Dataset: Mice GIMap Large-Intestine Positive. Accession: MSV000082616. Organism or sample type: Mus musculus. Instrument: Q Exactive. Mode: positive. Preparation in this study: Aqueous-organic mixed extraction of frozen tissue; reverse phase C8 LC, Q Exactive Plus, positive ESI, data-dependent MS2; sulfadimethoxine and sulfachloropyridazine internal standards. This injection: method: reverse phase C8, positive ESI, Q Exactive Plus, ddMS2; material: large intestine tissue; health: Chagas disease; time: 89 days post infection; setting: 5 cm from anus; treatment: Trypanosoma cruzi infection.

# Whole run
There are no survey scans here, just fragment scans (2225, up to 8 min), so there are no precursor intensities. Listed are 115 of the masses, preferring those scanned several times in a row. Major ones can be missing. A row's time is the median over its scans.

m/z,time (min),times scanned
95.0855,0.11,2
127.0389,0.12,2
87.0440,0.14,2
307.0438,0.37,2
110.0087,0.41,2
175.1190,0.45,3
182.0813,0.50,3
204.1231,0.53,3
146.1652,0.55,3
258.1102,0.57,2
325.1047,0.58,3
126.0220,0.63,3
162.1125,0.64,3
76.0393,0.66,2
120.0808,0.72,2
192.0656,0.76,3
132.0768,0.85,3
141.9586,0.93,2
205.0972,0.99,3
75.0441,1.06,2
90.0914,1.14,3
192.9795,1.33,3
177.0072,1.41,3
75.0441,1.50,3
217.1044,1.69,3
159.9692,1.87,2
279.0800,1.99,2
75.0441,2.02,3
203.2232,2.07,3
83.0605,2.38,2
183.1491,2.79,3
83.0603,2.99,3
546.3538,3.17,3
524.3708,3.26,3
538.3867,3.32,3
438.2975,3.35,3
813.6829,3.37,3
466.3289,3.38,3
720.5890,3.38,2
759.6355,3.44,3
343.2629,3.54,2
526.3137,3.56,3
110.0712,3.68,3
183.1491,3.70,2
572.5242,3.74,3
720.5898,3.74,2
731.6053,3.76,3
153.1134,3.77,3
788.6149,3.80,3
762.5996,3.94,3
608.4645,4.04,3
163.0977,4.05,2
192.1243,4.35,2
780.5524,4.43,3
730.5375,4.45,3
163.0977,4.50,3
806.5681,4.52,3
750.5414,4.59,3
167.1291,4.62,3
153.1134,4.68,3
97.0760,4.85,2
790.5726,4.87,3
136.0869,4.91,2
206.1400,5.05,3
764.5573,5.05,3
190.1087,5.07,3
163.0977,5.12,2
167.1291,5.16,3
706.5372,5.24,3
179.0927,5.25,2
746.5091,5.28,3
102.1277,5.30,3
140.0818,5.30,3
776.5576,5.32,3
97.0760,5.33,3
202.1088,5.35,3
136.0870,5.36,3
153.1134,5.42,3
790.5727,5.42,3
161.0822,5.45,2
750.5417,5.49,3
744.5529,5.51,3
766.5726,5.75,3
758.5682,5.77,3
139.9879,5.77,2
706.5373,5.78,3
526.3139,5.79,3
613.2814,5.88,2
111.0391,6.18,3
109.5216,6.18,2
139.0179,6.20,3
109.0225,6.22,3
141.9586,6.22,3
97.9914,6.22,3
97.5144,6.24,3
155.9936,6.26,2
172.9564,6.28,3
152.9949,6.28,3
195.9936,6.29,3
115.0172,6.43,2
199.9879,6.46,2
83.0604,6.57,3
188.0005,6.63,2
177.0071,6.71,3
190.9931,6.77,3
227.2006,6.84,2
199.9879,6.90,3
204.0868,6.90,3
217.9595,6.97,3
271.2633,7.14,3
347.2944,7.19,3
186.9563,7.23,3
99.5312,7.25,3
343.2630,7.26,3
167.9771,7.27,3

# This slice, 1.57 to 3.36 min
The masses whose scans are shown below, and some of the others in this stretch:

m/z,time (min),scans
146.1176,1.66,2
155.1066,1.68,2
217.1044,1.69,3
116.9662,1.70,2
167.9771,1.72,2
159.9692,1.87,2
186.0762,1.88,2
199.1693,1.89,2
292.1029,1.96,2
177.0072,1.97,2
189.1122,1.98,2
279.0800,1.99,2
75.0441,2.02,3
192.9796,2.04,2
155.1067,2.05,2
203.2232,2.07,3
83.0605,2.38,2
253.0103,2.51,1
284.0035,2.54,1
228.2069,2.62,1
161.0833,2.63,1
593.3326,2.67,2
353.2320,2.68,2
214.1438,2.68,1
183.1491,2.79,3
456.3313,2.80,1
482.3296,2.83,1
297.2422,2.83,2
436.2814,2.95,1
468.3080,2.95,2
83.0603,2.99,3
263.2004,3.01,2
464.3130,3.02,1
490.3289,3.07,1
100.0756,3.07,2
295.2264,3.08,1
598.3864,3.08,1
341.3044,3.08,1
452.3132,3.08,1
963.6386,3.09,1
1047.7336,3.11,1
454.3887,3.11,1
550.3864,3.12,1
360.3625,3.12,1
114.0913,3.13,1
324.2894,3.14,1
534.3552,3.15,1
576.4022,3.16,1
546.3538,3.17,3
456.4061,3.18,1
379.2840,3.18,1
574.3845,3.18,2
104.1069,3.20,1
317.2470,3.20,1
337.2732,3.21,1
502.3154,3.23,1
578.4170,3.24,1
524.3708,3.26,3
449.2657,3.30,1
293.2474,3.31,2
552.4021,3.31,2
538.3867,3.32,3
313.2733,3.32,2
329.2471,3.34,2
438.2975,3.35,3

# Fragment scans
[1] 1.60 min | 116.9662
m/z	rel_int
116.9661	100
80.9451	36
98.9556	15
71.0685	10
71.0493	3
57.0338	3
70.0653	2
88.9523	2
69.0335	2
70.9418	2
Reads as inorganic or metal-containing ion. This scan alone may not settle the call. Estimated probability 0.78.

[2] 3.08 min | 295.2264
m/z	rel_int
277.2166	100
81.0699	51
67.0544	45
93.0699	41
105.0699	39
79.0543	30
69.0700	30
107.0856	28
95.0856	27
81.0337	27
Ion formula C18H31O3+; adduct and structure open. Estimated probability 1.00.
Fragment ions: 67.0544 C5H7+; 69.0700 C5H9+; 79.0543 C6H7+; 81.0337 C5H5O+; 81.0699 C6H9+; 93.0699 C7H9+; 95.0856 C7H11+; 105.0699 C8H9+; 107.0856 C8H11+; 277.2166 C18H29O2+ loss of H2O

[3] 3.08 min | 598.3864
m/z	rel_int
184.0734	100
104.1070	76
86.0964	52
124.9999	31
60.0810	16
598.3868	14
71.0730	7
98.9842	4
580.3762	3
Level 3: LPC 24:5 | C32H56NO7P | [M+H]+.
Fragment ions: 60.0810 C3H10N+; 86.0964 C5H12N+; 98.9842 H4O4P+; 104.1070 C5H14NO+; 124.9999 C2H6O4P+; 184.0734 C5H15NO4P+; 598.3868 C32H57NO7P+ precursor

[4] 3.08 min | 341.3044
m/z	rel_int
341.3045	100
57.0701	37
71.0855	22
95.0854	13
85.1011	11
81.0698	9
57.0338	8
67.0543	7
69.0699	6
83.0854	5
Ion formula C21H41O3+; adduct and structure open. Estimated probability 1.00.
Fragment ions: 57.0338 C3H5O+; 57.0701 C4H9+; 67.0543 C5H7+; 69.0699 C5H9+; 71.0855 C5H11+; 81.0698 C6H9+; 83.0854 C6H11+; 85.1011 C6H13+; 95.0854 C7H11+; 341.3045 C21H41O3+ precursor

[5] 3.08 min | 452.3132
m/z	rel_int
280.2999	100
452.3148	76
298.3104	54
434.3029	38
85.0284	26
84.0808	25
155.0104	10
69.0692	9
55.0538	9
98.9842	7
Lipid LPE O-17:1 (C22H46NO6P, [M+H]+); chains and positions are not fixed. Estimated probability 0.97.
Fragment ions: 55.0538 C4H7+; 69.0692 C5H9+; 84.0808 C5H10N+; 85.0284 C4H5O2+; 98.9842 H4O4P+; 155.0104 C3H8O5P+; 280.2999 C19H38N+; 298.3104 C19H40NO+; 434.3029 C22H45NO5P+ loss of H2O; 452.3148 C22H47NO6P+ precursor

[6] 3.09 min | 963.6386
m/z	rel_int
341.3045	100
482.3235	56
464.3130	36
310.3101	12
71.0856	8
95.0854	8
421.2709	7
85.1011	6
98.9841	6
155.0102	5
Ion formula C46H97N2O14P2+; adduct and structure open. Estimated probability 0.96.
Fragment ions: 71.0856 C5H11+; 85.1011 C6H13+; 95.0854 C7H11+; 98.9841 H4O4P+; 155.0102 C3H8O5P+; 310.3101 C20H40NO+; 341.3045 C21H41O3+; 464.3130 C23H47NO6P+; 482.3235 C23H49NO7P+

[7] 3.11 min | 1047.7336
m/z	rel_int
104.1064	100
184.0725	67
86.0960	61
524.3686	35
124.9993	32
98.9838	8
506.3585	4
Ion formula C52H109N2O14P2+; adduct and structure open. Estimated probability 0.99.
Fragment ions: 86.0960 C5H12N+; 98.9838 H4O4P+; 104.1064 C5H14NO+; 124.9993 C2H6O4P+; 184.0725 C5H15NO4P+

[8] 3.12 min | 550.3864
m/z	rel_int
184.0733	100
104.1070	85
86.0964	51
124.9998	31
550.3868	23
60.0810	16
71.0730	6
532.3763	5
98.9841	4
[M+H]+ of LPC 20:1, C28H56NO7P (rule-based lipid annotation).
Fragment ions: 60.0810 C3H10N+; 86.0964 C5H12N+; 98.9841 H4O4P+; 104.1070 C5H14NO+; 124.9998 C2H6O4P+; 184.0733 C5H15NO4P+; 532.3763 C28H55NO6P+ loss of H2O; 550.3868 C28H57NO7P+ precursor

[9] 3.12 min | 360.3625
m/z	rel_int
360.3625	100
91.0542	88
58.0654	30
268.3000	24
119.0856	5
[M]+ of C25H46N: Cetalkonium, CCCCCCCCCCCCCCCC[N+](C)(C)Cc1ccccc1, or an isomer much like it. Estimated probability 0.97.
Fragment ions: 58.0654 C3H8N+; 91.0542 C7H7+; 119.0856 C9H11+; 268.3000 C18H38N+ loss of C7H8; 360.3625 C25H46N+ precursor

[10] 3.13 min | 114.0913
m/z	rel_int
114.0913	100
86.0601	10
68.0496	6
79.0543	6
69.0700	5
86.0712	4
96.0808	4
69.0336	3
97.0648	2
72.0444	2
Ion formula C6H12NO+; adduct and structure open. Estimated probability 1.00.
Fragment ions: 68.0496 C4H6N+ loss of C2H6O; 69.0336 C4H5O+ loss of C2H7N; 69.0700 C5H9+ loss of CH3NO; 72.0444 C3H6NO+ loss of C3H6; 79.0543 C6H7+ loss of H2O + NH3; 86.0601 C4H8NO+ loss of C2H4; 96.0808 C6H10N+ loss of H2O; 97.0648 C6H9O+ loss of NH3; 114.0913 C6H12NO+ precursor

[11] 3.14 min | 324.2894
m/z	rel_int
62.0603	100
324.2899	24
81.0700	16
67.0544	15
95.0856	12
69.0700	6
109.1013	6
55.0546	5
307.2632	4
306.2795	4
Lipid NAE 18:2 (C20H37NO2, [M+H]+); chains and positions are not fixed. Estimated probability 0.99.
Fragment ions: 55.0546 C4H7+; 62.0603 C2H8NO+; 67.0544 C5H7+; 69.0700 C5H9+; 81.0700 C6H9+; 95.0856 C7H11+; 109.1013 C8H13+; 307.2632 C20H35O2+ loss of NH3; 324.2899 C20H38NO2+ precursor

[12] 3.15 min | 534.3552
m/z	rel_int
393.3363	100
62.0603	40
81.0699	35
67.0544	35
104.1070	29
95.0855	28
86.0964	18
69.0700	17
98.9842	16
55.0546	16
Ion formula C27H53NO7P+; adduct and structure open. Estimated probability 1.00. Likely class: Glycerophospholipids.
Fragment ions: 55.0546 C4H7+; 62.0603 C2H8NO+; 67.0544 C5H7+; 69.0700 C5H9+; 81.0699 C6H9+; 86.0964 C5H12N+; 95.0855 C7H11+; 98.9842 H4O4P+; 104.1070 C5H14NO+; 393.3363 C25H45O3+

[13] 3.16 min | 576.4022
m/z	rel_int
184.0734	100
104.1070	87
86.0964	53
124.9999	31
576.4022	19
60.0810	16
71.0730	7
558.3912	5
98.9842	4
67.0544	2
Lipid: LPC 22:2 (C30H58NO7P, [M+H]+). Double-bond position and branching are not determined.
Fragment ions: 60.0810 C3H10N+; 86.0964 C5H12N+; 98.9842 H4O4P+; 104.1070 C5H14NO+; 124.9999 C2H6O4P+; 184.0734 C5H15NO4P+; 558.3912 C30H57NO6P+ loss of H2O; 576.4022 C30H59NO7P+ precursor

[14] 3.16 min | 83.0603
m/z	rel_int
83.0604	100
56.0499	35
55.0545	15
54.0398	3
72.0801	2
Ion formula C4H7N2+; adduct and structure open. Estimated probability 1.00.
Fragment ions: 56.0499 C3H6N+ loss of HCN; 83.0604 C4H7N2+ precursor

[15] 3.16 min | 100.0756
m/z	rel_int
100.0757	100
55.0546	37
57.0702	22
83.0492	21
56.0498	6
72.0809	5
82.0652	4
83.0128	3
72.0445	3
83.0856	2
Ion formula C5H10NO+; adduct and structure open. Estimated probability 1.00.
Fragment ions: 55.0546 C4H7+ loss of CH3NO; 56.0498 C3H6N+ loss of C2H4O; 57.0702 C4H9+ loss of HNCO; 72.0445 C3H6NO+ loss of C2H4; 72.0809 C4H10N+ loss of CO; 82.0652 C5H8N+ loss of H2O; 83.0492 C5H7O+ loss of NH3; 100.0757 C5H10NO+ precursor

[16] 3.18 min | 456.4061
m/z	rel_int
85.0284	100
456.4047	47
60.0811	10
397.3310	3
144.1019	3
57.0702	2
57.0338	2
acylcarnitine; CAR 20:0; C27H53NO4; [M+H]+.
Fragment ions: 60.0811 C3H10N+; 85.0284 C4H5O2+; 456.4047 C27H54NO4+ precursor

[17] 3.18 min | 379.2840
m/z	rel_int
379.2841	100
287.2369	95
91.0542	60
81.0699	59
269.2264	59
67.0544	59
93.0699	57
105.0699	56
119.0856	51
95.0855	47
Ion formula C23H39O4+; adduct and structure open. Estimated probability 1.00.
Fragment ions: 67.0544 C5H7+; 81.0699 C6H9+; 91.0542 C7H7+; 93.0699 C7H9+; 95.0855 C7H11+; 105.0699 C8H9+; 119.0856 C9H11+; 269.2264 C20H29+; 287.2369 C20H31O+ loss of C3H8O3; 379.2841 C23H39O4+ precursor

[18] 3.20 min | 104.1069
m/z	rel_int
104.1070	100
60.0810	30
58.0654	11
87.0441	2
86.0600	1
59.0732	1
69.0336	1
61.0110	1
Ion formula C5H14NO+; adduct and structure open. May be an in-source fragment. Estimated probability 1.00.
Fragment ions: 58.0654 C3H8N+ loss of C2H6O; 60.0810 C3H10N+ loss of C2H4O; 104.1070 C5H14NO+ precursor

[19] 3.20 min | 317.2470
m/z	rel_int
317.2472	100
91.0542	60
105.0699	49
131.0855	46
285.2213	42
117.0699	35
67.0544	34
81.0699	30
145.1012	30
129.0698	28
Ion formula C21H33O2+; adduct and structure open. Estimated probability 1.00.
Fragment ions: 67.0544 C5H7+; 81.0699 C6H9+; 91.0542 C7H7+; 105.0699 C8H9+; 117.0699 C9H9+; 129.0698 C10H9+; 131.0855 C10H11+; 145.1012 C11H13+; 285.2213 C20H29O+ loss of CH4O; 317.2472 C21H33O2+ precursor

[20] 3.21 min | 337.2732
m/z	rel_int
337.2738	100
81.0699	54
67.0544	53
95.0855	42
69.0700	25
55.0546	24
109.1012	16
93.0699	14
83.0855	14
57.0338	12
Ion formula C21H37O3+; adduct and structure open. Estimated probability 1.00.
Fragment ions: 55.0546 C4H7+; 57.0338 C3H5O+; 67.0544 C5H7+; 69.0700 C5H9+; 81.0699 C6H9+; 83.0855 C6H11+; 93.0699 C7H9+; 95.0855 C7H11+; 109.1012 C8H13+; 337.2738 C21H37O3+ precursor

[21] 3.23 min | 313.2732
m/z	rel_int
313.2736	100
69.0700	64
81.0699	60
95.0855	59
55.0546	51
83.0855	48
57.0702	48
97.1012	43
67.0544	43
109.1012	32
Ion formula C19H37O3+; adduct and structure open. May be an in-source fragment. Estimated probability 1.00.
Fragment ions: 55.0546 C4H7+; 57.0702 C4H9+; 67.0544 C5H7+; 69.0700 C5H9+; 81.0699 C6H9+; 83.0855 C6H11+; 95.0855 C7H11+; 97.1012 C7H13+; 109.1012 C8H13+; 313.2736 C19H37O3+ precursor

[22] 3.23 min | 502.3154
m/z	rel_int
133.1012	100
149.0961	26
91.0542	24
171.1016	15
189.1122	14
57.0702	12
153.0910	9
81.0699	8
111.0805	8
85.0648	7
Level 3: C29H40O6 | [M+NH4]+ | CCCc1ccc(C2OC(C(O)CO)C3OC(c4ccc(CCC)cc4)OC(CCC)C3O2)cc1 or isomer.
Fragment ions: 85.0648 C5H9O+; 91.0542 C7H7+; 133.1012 C10H13+; 149.0961 C10H13O+; 153.0910 C9H13O2+; 171.1016 C9H15O3+; 189.1122 C9H17O4+

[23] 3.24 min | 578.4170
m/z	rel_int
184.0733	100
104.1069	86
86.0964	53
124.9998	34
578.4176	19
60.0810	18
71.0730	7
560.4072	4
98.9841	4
[M+H]+ of LPC 22:1, C30H60NO7P (rule-based lipid annotation). Double-bond position and branching are not determined.
Fragment ions: 60.0810 C3H10N+; 86.0964 C5H12N+; 98.9841 H4O4P+; 104.1069 C5H14NO+; 124.9998 C2H6O4P+; 184.0733 C5H15NO4P+; 560.4072 C30H59NO6P+ loss of H2O; 578.4176 C30H61NO7P+ precursor

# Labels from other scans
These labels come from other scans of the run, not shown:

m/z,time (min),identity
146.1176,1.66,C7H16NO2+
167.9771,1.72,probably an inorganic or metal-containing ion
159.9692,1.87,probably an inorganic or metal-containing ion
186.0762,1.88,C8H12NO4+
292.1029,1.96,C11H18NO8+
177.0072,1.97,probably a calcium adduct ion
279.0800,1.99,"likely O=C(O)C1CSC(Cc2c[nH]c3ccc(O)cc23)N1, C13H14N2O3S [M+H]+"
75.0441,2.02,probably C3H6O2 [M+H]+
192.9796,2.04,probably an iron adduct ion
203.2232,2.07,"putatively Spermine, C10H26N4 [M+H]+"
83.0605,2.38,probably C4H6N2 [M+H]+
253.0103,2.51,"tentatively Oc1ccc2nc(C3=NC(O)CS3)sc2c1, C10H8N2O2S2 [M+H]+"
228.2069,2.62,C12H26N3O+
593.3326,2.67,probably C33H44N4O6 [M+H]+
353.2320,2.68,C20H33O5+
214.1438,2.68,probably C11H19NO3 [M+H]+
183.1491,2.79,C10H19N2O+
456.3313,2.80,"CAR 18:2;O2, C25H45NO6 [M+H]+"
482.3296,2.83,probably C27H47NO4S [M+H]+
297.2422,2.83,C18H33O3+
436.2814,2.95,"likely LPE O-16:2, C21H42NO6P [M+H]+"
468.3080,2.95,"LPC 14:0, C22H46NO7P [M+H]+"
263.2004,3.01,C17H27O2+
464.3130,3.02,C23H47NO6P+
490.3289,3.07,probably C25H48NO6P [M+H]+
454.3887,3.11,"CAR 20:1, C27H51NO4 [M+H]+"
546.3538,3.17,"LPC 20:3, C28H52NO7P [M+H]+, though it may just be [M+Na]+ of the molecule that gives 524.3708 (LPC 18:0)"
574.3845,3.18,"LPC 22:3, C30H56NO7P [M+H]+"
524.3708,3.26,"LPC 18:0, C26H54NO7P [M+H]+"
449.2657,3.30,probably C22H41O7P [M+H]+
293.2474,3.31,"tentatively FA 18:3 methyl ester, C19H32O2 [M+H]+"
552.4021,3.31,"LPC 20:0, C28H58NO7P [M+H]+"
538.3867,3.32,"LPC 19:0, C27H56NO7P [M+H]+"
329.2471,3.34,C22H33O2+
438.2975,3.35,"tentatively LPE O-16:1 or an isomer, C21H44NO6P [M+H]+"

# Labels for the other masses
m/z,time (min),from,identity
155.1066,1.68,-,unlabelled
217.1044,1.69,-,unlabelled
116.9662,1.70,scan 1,probably an inorganic or metal-containing ion
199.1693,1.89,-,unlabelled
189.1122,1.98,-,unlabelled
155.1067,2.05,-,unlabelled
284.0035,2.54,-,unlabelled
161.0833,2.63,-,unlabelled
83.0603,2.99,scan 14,C4H7N2+
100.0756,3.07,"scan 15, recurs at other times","C5H10NO+ (perhaps background, or a peak's tail)"
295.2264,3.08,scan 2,C18H31O3+
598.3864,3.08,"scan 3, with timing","LPC 24:5, C32H56NO7P [M+H]+, though it may just be [M+Na]+ of the molecule that gives 576.4022 (LPC 22:2)"
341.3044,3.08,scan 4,C21H41O3+
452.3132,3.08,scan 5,"LPE O-17:1, C22H46NO6P [M+H]+"
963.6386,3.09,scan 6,C46H97N2O14P2+
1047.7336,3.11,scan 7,C52H109N2O14P2+
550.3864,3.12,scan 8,"LPC 20:1, C28H56NO7P [M+H]+"
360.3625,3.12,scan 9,"Cetalkonium or an isomer, C25H46N [M]+, usually a lab contaminant"
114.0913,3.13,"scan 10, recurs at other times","C6H12NO+ (perhaps background, or a peak's tail)"
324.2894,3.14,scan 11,"NAE 18:2, C20H37NO2 [M+H]+"
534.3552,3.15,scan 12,C27H53NO7P+
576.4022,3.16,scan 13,"LPC 22:2, C30H58NO7P [M+H]+"
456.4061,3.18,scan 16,"CAR 20:0, C27H53NO4 [M+H]+"
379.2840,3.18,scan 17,C23H39O4+
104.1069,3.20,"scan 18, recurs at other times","C5H14NO+ (perhaps background, or a peak's tail)"
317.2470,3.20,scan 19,C21H33O2+
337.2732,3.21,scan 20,C21H37O3+
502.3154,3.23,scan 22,"tentatively CCCc1ccc(C2OC(C(O)CO)C3OC(c4ccc(CCC)cc4)OC(CCC)C3O2)cc1 or an isomer, C29H40O6 [M+NH4]+"
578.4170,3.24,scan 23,"LPC 22:1, C30H60NO7P [M+H]+"
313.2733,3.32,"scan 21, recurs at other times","C19H37O3+ (perhaps background, or a peak's tail)"